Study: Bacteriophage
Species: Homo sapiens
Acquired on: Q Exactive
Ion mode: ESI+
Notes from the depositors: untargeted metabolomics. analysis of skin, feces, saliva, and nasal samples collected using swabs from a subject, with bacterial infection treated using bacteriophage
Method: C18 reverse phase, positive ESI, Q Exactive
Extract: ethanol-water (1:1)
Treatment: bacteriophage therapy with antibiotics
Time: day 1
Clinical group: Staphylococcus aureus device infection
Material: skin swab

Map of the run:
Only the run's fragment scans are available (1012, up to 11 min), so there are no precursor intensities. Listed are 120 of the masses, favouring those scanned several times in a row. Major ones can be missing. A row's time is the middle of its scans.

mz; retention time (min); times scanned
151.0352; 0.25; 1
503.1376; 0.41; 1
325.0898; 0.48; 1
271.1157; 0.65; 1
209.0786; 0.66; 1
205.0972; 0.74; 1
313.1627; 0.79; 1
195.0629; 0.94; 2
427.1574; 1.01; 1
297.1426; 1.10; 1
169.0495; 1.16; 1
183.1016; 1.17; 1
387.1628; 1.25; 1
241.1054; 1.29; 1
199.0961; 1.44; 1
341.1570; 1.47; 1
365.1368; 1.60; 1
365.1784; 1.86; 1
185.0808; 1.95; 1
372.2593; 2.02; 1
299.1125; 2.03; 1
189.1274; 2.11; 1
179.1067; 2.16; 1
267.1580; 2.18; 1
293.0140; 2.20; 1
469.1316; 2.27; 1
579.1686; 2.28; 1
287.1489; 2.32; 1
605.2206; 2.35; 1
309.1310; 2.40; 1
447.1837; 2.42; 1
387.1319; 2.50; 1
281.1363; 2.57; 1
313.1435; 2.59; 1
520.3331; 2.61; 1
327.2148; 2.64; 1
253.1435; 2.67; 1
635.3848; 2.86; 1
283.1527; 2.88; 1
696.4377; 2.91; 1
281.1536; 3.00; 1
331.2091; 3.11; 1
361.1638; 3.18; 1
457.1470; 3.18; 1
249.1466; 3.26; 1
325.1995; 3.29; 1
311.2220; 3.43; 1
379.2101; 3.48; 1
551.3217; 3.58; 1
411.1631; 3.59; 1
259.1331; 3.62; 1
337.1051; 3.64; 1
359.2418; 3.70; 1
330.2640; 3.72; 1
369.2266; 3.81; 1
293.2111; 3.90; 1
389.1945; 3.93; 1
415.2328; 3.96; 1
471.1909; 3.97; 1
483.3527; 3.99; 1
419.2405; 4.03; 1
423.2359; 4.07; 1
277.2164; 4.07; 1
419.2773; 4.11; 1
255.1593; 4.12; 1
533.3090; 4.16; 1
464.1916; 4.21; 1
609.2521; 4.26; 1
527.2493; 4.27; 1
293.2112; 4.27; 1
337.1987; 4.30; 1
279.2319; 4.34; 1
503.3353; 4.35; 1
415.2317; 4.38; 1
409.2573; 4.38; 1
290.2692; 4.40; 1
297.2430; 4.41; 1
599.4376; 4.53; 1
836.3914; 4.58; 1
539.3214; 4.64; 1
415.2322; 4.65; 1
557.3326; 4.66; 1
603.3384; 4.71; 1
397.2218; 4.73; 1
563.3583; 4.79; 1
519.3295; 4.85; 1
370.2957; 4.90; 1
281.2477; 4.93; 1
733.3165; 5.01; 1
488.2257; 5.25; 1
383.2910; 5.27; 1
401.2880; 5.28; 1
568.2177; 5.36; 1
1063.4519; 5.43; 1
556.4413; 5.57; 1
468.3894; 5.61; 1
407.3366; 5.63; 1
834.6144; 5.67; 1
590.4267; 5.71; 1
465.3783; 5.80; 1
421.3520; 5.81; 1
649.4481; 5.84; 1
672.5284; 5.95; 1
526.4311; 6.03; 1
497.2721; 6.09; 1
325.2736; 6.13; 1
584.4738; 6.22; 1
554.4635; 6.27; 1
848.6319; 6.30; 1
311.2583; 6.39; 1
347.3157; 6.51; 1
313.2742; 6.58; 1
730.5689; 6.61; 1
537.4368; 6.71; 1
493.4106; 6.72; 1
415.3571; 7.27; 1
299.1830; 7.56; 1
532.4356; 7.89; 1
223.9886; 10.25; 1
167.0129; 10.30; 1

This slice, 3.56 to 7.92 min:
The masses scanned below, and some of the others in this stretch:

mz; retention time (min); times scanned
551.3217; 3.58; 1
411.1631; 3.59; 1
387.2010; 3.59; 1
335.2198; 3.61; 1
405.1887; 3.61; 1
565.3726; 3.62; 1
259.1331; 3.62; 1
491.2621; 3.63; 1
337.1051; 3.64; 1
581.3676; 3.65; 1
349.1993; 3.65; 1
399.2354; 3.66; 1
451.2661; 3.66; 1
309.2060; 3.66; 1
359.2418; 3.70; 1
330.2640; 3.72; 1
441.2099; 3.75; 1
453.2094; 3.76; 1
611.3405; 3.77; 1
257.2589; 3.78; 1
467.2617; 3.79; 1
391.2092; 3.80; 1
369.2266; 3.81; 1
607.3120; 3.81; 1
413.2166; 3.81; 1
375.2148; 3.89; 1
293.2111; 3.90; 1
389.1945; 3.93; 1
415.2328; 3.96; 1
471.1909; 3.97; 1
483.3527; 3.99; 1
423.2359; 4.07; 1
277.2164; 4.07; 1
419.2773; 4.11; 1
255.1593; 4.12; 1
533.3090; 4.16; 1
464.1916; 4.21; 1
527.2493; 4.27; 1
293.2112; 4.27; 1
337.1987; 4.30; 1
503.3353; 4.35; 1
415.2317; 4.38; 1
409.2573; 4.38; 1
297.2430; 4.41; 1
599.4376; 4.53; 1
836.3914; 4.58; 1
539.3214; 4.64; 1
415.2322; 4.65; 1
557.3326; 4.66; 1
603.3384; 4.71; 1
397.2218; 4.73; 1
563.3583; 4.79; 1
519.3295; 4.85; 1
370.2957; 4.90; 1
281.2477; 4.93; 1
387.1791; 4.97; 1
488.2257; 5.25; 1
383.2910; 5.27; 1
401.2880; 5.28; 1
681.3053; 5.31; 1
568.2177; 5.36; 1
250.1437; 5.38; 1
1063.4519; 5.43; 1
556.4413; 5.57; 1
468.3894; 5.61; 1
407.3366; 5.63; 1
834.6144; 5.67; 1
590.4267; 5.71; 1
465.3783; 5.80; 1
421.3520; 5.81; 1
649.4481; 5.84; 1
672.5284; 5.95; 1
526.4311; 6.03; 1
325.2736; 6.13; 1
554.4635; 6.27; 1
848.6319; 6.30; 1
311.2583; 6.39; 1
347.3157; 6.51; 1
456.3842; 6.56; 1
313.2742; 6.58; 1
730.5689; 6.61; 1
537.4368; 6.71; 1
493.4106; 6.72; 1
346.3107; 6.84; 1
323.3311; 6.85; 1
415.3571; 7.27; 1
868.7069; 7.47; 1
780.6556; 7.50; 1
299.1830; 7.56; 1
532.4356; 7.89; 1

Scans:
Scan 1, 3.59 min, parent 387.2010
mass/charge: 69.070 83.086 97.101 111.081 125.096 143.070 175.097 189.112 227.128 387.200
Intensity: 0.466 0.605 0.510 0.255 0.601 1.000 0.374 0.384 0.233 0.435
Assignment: Ion C19H31O8+, likely [M+H]+ of C19H30O8; structure open.
Peak assignments:
  387.200: C19H31O8+ precursor
  227.128: C12H19O4+
  189.112: C9H17O4+
  175.097: C8H15O4+
  143.070: C7H11O3+
  125.096: C8H13O+
  111.081: C7H11O+
  97.101: C7H13+
  83.086: C6H11+
  69.070: C5H9+

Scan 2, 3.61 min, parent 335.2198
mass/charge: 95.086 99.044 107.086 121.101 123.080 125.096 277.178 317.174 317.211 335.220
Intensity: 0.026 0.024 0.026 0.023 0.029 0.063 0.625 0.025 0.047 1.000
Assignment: Ion C18H32NaO4+, likely [M+Na]+ of C18H32O4; structure open. This scan alone may not settle the call.
Peak assignments:
  335.220: C18H32NaO4+ precursor
  277.178: C15H26NaO3+ (loss of C3H6O)
  125.096: C8H13O+
  123.080: C8H11O+
  107.086: C8H11+
  95.086: C7H11+

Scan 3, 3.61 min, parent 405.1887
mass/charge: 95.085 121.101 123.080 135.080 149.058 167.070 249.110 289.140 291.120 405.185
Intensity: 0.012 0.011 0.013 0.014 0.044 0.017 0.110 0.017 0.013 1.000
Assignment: By mass alone: 121.101 C9H13+, 95.085 C7H11+. Formula: undetermined. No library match.

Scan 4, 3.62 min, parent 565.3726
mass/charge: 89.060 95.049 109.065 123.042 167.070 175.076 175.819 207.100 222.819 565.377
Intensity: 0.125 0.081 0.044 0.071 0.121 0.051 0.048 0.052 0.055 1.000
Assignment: Ion formula probably C32H53O8+. This scan alone may not settle the call.
Peak assignments:
  565.377: C32H53O8+ precursor
  175.076: C11H11O2+
  167.070: C9H11O3+
  109.065: C7H9O+
  95.049: C6H7O+

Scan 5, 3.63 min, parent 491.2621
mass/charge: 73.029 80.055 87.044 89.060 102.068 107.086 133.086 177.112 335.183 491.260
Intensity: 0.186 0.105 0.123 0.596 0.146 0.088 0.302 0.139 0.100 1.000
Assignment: Ion formula probably C25H40NaO8+.
Peak assignments:
  491.260: C25H40NaO8+ precursor
  335.183: C17H28NaO5+
  177.112: C8H17O4+
  133.086: C6H13O3+
  107.086: C8H11+
  89.060: C4H9O2+
  87.044: C4H7O2+
  73.029: C3H5O2+

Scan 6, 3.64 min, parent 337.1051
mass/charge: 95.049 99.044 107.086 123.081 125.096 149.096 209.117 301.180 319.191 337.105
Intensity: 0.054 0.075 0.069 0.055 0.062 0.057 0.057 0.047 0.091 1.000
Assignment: Ion formula probably C15H22KO6+.
Peak assignments:
  337.105: C15H22KO6+ precursor
  209.117: C12H17O3+
  149.096: C10H13O+
  125.096: C8H13O+
  123.081: C8H11O+
  107.086: C8H11+
  99.044: C5H7O2+
  95.049: C6H7O+

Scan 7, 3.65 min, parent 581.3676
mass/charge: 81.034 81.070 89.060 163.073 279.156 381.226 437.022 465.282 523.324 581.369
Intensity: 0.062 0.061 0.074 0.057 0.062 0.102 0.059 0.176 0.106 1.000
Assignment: By mass alone: 89.060 C4H9O2+, 81.070 C6H9+, 81.034 C5H5O+. Formula: undetermined. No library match.

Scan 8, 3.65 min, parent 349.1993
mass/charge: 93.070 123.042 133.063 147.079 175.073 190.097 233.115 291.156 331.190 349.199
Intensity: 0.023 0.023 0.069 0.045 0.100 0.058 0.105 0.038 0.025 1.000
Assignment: Ion formula probably C18H30NaO5+.
Peak assignments:
  349.199: C18H30NaO5+ precursor
  291.156: C15H24NaO4+ (loss of C3H6O)
  233.115: C12H18NaO3+
  175.073: C9H12NaO2+
  147.079: C8H12NaO+
  133.063: C7H10NaO+
  123.042: C5H8NaO2+
  93.070: C7H9+

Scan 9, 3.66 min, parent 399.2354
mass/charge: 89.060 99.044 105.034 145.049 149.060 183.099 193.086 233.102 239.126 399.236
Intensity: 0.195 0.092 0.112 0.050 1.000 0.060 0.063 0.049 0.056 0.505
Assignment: Ion C19H36NaO7+, likely [M+Na]+ of C19H36O7; structure open. This scan alone may not settle the call.
Peak assignments:
  399.236: C19H36NaO7+ precursor
  239.126: C11H20NaO4+
  233.102: C10H17O6+
  193.086: C11H13O3+
  183.099: C8H16NaO3+
  149.060: C9H9O2+
  145.049: C6H9O4+
  105.034: C7H5O+
  99.044: C5H7O2+
  89.060: C4H9O2+

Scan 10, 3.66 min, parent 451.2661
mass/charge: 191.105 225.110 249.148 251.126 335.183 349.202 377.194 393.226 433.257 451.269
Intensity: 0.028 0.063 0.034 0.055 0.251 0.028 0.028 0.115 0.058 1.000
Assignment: Ion formula probably C23H40NaO7+. This scan alone may not settle the call.
Peak assignments:
  451.269: C23H40NaO7+ precursor
  433.257: C23H38NaO6+ (loss of H2O)
  393.226: C20H34NaO6+ (loss of C3H6O)
  377.194: C19H30NaO6+ (loss of C4H10O)
  349.202: C20H29O5+
  335.183: C17H28NaO5+
  251.126: C12H20NaO4+
  249.148: C15H21O3+
  225.110: C10H18NaO4+
  191.105: C10H16NaO2+

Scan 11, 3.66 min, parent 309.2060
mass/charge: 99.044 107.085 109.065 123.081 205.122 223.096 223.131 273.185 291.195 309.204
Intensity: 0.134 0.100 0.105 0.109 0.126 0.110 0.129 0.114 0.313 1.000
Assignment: Precursor loses H2O to 291.195, 2 H2O to 273.185. By mass alone: 123.081 C8H11O+, 109.065 C7H9O+, 107.085 C8H11+, 99.044 C5H7O2+. Formula: undetermined. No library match.

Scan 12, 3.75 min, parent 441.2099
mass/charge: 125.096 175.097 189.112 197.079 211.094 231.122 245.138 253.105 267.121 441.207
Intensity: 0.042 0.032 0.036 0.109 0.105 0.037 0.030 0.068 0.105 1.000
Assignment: By mass alone: 125.096 C8H13O+. Candidate ion formulas, none certain: C20H34NaO9+ 0.33. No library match.

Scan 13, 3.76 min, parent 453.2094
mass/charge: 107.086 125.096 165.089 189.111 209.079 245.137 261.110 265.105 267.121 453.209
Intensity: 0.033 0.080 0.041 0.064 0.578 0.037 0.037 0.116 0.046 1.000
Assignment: Ion C21H34NaO9+, likely [M+Na]+ of C21H34O9; structure open.
Peak assignments:
  453.209: C21H34NaO9+ precursor
  267.121: C12H20NaO5+
  265.105: C12H18NaO5+
  261.110: C13H18NaO4+
  245.137: C10H22NaO5+
  209.079: C9H14NaO4+
  189.111: C9H17O4+
  165.089: C8H14NaO2+
  125.096: C8H13O+
  107.086: C8H11+

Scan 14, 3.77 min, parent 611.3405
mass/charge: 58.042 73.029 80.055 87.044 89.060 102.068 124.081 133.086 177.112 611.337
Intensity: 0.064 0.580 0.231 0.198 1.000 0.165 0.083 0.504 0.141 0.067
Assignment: By mass alone: 133.086 C6H13O3+, 89.060 C4H9O2+, 87.044 C4H7O2+, 73.029 C3H5O2+. Formula: undetermined. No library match.

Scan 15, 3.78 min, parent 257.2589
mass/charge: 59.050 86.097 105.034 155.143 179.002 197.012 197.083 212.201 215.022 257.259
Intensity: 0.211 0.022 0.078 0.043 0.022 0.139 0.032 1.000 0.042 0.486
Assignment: Likely N-[3-(dimethylamino)propyl]decanamide, CCCCCCCCCC(=O)NCCCN(C)C (C15H32N2O, [M+H]+).
Peak assignments:
  257.259: C15H33N2O+ precursor
  212.201: C13H26NO+ (loss of C2H7N)
  155.143: C10H19O+
  59.050: C3H7O+
Possible structures for C15H32N2O [M+H]+ (probability):
  N-[3-(dimethylamino)propyl]decanamide, CCCCCCCCCC(=O)NCCCN(C)C: 75%
  none of these: 25%

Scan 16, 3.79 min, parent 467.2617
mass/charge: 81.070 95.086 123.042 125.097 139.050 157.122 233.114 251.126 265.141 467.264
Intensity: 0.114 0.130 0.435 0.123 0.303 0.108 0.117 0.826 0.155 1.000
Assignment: Ion formula probably C23H40NaO8+.
Peak assignments:
  467.264: C23H40NaO8+ precursor
  265.141: C13H22NaO4+
  251.126: C12H20NaO4+
  233.114: C12H18NaO3+
  157.122: C9H17O2+
  125.097: C8H13O+
  123.042: C5H8NaO2+
  95.086: C7H11+
  81.070: C6H9+

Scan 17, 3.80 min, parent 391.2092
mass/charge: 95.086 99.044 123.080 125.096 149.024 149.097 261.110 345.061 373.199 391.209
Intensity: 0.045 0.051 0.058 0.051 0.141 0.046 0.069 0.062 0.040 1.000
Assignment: Ion formula probably C20H32NaO6+.
Peak assignments:
  391.209: C20H32NaO6+ precursor
  373.199: C20H30NaO5+ (loss of H2O)
  261.110: C13H18NaO4+
  149.097: C10H13O+
  149.024: C8H5O3+
  125.096: C8H13O+
  123.080: C8H11O+
  99.044: C5H7O2+
  95.086: C7H11+

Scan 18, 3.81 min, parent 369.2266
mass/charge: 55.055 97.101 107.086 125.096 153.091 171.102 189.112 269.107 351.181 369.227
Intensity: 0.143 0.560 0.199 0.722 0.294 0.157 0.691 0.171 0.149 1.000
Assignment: Ion formula probably C20H33O6+. Another ion of the same compound would help confirm this.
Peak assignments:
  369.227: C20H33O6+ precursor
  189.112: C9H17O4+
  171.102: C9H15O3+
  153.091: C9H13O2+
  125.096: C8H13O+
  107.086: C8H11+
  97.101: C7H13+
  55.055: C4H7+

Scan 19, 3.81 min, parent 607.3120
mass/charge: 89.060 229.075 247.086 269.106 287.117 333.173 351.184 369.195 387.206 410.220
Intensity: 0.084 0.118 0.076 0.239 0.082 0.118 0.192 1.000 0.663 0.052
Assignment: Ion C33H43N4O7+, likely [M+H]+ of C33H42N4O7; structure open. This scan alone may not settle the call.
Peak assignments:
  387.206: C22H29NO5+•
  369.195: C25H25N2O+
  351.184: C22H25NO3+•
  333.173: C22H23NO2+•
  287.117: C19H15N2O+
  269.106: C16H15NO3+•
  247.086: C16H11N2O+

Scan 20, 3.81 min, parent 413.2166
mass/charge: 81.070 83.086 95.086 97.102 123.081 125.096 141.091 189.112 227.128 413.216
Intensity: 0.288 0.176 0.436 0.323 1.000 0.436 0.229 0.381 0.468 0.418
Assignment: Candidate ion formulas, none certain: C21H33O8+ 0.76. Top candidate: [M+H]+ of C21H32O8. Assuming C21H33O8+: fragment formulas: 227.128 C12H19O4+, 189.112 C9H17O4+, 141.091 C8H13O2+, 125.096 C8H13O+, 123.081 C8H11O+, 97.102 C7H13+, 95.086 C7H11+, 83.086 C6H11+, 81.070 C6H9+. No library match.

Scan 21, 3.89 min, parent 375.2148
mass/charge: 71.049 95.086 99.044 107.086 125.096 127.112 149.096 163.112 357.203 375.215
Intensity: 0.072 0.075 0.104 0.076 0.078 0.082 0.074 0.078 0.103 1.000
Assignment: Ion C20H32NaO5+, likely [M+Na]+ of C20H32O5; structure open.
Peak assignments:
  375.215: C20H32NaO5+ precursor
  357.203: C20H30NaO4+ (loss of H2O)
  163.112: C11H15O+
  149.096: C10H13O+
  127.112: C8H15O+
  125.096: C8H13O+
  107.086: C8H11+
  99.044: C5H7O2+
  95.086: C7H11+
  71.049: C4H7O+
Possible structures for C20H32O5 [M+Na]+ (probability):
  Sterebin B, CC(=O)C=CC1C(C)(O)C(O)C(OC(C)=O)C2C(C)(C)CCCC21C: 6%
  Thromboxane A2, CCCCCC(O)C=CC1OC2CC(O2)C1CC=CCCCC(=O)O: 4%
  none of these: 90%

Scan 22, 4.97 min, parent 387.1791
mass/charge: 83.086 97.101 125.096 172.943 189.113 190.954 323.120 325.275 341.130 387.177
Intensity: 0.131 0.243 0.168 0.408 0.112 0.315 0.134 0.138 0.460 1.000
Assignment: By mass alone: 125.096 C8H13O+, 97.101 C7H13+, 83.086 C6H11+. Formula: undetermined. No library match.

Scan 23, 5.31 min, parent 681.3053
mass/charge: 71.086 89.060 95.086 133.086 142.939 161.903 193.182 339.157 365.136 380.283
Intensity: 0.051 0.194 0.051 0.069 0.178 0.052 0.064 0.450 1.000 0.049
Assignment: By mass alone: 133.086 C6H13O3+, 95.086 C7H11+, 89.060 C4H9O2+, 71.086 C5H11+. Formula: undetermined. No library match.

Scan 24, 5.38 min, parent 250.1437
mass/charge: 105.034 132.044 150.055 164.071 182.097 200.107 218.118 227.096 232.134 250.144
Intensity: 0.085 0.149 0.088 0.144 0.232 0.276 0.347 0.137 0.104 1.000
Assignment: Composition C14H20NO3+; not identified further.
Peak assignments:
  250.144: C14H20NO3+ precursor
  232.134: C14H18NO2+ (loss of H2O)
  218.118: C13H16NO2+ (loss of CH4O)
  200.107: C13H14NO+
  182.097: C13H12N+
  164.071: C9H10NO2+ (loss of C5H10O)
  150.055: C8H8NO2+
  132.044: C8H6NO+
  105.034: C7H5O+

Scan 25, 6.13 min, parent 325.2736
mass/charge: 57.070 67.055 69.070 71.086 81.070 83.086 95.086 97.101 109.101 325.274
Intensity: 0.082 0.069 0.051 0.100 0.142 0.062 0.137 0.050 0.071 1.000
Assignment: Composition C20H37O3+; not identified further.
Peak assignments:
  325.274: C20H37O3+ precursor
  109.101: C8H13+
  97.101: C7H13+
  95.086: C7H11+
  83.086: C6H11+
  81.070: C6H9+
  71.086: C5H11+
  69.070: C5H9+
  67.055: C5H7+
  57.070: C4H9+

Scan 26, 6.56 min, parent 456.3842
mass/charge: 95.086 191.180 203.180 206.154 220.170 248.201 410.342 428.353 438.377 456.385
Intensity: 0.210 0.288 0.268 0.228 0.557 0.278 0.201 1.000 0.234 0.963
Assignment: Composition C30H50NO2+; not identified further.
Peak assignments:
  456.385: C30H50NO2+ precursor
  428.353: C28H46NO2+ (loss of C2H4)
  410.342: C28H44NO+ (loss of C2H6O)
  248.201: C16H26NO+
  220.170: C14H22NO+
  206.154: C13H20NO+
  203.180: C15H23+
  191.180: C14H23+
  95.086: C7H11+
Possible structures for C30H49NO2 [M+H]+ (probability):
  CC1(C)CCC2(C(N)=O)CCC3(C)C(=CCC4C5(C)CCC(O)C(C)(C)C5CCC43C)C2C1: 6%
  C=C(C)C1CCC2(C(N)=O)CCC3(C)C(CCC4C5(C)CCC(O)C(C)(C)C5CCC43C)C12: 5%
  C=C(C)C1CCC2(C=NO)CCC3(C)C(CCC4C5(C)CCC(O)C(C)(C)C5CCC43C)C12: 3%
  none of these: 86%

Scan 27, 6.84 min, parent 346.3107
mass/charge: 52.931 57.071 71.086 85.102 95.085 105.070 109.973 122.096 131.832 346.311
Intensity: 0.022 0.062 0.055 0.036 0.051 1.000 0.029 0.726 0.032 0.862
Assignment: Ion C23H40NO+, likely [M+H]+ of C23H39NO; structure open.
Peak assignments:
  346.311: C23H40NO+ precursor
  122.096: C8H12N+
  105.070: C8H9+
  95.085: C7H11+
  71.086: C5H11+
  57.071: C4H9+
Possible structures for C23H39NO [M+H]+ (probability):
  N-(2-phenylethyl)pentadecanamide, CCCCCCCCCCCCCCC(=O)NCCc1ccccc1: 5%
  none of these: 95%

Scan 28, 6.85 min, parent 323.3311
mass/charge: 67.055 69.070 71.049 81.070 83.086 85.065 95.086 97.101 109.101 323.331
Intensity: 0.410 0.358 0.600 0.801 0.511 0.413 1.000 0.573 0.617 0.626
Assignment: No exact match. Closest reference: FOH 18:2 ([M+H]+ 267.2682), shifted by +56.0626 (+C4H8). Formula C22H42O, [M+H]+. Likely change: C4H8 more (longer chain). The formula is firmer than the structure.
Peak assignments:
  323.331: C22H43O+ precursor
  109.101: C8H13+
  97.101: C7H13+
  95.086: C7H11+
  83.086: C6H11+
  81.070: C6H9+
  71.049: C4H7O+
  69.070: C5H9+
  67.055: C5H7+

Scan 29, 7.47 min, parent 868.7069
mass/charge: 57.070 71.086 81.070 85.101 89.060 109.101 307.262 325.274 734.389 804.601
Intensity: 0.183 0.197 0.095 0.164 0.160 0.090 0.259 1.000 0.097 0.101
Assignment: By mass alone: 109.101 C8H13+, 89.060 C4H9O2+, 85.101 C6H13+, 81.070 C6H9+, 71.086 C5H11+, 57.070 C4H9+. Formula: undetermined. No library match.

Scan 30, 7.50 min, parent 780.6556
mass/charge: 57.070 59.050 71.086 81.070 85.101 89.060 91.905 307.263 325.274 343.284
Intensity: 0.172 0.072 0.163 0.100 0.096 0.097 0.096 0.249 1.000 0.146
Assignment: By mass alone: 89.060 C4H9O2+, 85.101 C6H13+, 81.070 C6H9+, 71.086 C5H11+, 59.050 C3H7O+, 57.070 C4H9+. Formula: undetermined. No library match.

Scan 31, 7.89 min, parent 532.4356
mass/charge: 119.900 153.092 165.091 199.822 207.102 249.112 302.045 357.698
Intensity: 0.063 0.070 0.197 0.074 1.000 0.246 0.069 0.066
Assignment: Ion C33H58NO4+, likely [M+NH4]+ of C33H54O4; structure open.
Peak assignments:
  249.112: C14H17O4+
  207.102: C12H15O3+
  165.091: C10H13O2+
Possible structures for C33H54O4 [M+NH4]+ (probability):
  C=C(CCCC(C)CCCC(C)CCCC(C)C)CCc1c(C)c(OC(C)=O)c(C)c(C)c1OC(C)=O (in silico): 11%
  CCCCCCCCCCCCCCCCC(C)=CCc1c(C)c(OC(C)=O)c(C)c(C)c1OC(C)=O: 6%
  none of these: 83%

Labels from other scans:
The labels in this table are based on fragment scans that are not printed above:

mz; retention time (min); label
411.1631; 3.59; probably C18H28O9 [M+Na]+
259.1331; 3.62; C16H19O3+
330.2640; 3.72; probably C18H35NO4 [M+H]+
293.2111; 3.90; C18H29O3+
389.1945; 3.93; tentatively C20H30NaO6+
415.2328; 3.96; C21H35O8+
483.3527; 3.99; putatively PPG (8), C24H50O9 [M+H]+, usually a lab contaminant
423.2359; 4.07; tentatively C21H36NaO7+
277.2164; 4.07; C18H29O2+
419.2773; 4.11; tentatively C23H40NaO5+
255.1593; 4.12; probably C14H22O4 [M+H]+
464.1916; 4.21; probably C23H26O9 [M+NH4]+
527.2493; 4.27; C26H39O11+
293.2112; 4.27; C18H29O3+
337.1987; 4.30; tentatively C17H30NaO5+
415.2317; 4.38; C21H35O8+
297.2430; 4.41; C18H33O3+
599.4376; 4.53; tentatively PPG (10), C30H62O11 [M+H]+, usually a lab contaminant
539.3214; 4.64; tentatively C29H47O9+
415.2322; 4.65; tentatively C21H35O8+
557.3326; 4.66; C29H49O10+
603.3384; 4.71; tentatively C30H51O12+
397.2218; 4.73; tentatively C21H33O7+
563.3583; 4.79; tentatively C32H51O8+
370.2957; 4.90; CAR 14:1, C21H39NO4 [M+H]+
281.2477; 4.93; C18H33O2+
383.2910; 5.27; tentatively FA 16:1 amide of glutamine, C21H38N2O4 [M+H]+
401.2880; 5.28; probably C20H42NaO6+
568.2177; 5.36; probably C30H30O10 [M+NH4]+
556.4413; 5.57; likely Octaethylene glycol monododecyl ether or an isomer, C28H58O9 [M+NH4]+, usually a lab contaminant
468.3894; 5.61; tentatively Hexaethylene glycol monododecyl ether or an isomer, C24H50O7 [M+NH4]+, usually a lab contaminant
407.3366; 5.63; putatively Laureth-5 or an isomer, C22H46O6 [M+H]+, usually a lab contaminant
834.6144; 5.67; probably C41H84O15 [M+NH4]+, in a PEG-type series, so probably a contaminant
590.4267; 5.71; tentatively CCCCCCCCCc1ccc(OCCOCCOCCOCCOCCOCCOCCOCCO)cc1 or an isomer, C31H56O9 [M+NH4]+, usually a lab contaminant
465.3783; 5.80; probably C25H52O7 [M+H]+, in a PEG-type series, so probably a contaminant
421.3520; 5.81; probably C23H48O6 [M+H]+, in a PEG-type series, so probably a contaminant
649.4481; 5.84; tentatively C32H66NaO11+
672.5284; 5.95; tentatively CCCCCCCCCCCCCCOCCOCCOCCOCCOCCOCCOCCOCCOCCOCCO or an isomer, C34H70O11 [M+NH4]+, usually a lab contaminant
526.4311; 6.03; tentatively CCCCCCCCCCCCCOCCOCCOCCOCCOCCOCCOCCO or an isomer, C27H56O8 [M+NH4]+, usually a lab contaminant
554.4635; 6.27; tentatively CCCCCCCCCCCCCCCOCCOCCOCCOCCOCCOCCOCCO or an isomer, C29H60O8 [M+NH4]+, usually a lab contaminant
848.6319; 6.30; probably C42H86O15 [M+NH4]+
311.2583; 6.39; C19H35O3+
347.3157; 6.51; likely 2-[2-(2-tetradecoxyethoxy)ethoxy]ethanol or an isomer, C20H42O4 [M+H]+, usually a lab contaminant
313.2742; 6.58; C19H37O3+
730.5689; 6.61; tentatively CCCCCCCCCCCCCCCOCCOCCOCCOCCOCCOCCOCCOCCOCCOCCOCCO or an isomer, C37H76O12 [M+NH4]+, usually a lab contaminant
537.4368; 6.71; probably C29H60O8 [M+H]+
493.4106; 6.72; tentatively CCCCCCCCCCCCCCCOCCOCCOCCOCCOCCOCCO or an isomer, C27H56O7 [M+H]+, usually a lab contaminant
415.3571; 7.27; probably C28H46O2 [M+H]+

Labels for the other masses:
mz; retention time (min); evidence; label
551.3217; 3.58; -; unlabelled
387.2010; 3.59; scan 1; probably C19H30O8 [M+H]+
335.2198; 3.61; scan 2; probably C18H32O4 [M+Na]+
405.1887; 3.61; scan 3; unlabelled
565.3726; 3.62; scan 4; tentatively C32H53O8+
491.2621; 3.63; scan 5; tentatively C25H40NaO8+
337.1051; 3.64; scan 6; tentatively C15H22KO6+
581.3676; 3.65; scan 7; unlabelled
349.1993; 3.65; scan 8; tentatively C18H30NaO5+
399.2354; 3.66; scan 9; probably C19H36O7 [M+Na]+
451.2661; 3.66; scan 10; tentatively C23H40NaO7+
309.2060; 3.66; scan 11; unlabelled
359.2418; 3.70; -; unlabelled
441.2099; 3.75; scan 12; unlabelled
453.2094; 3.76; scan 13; probably C21H34O9 [M+Na]+
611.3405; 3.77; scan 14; unlabelled
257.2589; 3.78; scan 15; likely N-[3-(dimethylamino)propyl]decanamide, C15H32N2O [M+H]+, usually a lab contaminant
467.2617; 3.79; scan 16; tentatively C23H40NaO8+
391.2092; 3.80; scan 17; tentatively C20H32NaO6+
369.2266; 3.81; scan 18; tentatively C20H33O6+
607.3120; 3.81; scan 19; probably C33H42N4O7 [M+H]+
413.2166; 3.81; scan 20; unlabelled
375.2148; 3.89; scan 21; probably C20H32O5 [M+Na]+
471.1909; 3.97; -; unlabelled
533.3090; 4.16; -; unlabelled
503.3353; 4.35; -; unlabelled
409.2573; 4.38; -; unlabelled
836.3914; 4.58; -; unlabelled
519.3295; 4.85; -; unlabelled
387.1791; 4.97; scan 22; unlabelled
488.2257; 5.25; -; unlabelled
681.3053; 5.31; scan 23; unlabelled
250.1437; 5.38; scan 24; C14H20NO3+
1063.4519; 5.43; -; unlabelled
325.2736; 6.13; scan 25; C20H37O3+
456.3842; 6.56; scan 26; C30H50NO2+
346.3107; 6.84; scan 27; probably C23H39NO [M+H]+
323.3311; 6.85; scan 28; probably C22H42O [M+H]+
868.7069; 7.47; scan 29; unlabelled
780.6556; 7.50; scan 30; unlabelled
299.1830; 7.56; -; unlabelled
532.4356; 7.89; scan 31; probably C33H54O4 [M+NH4]+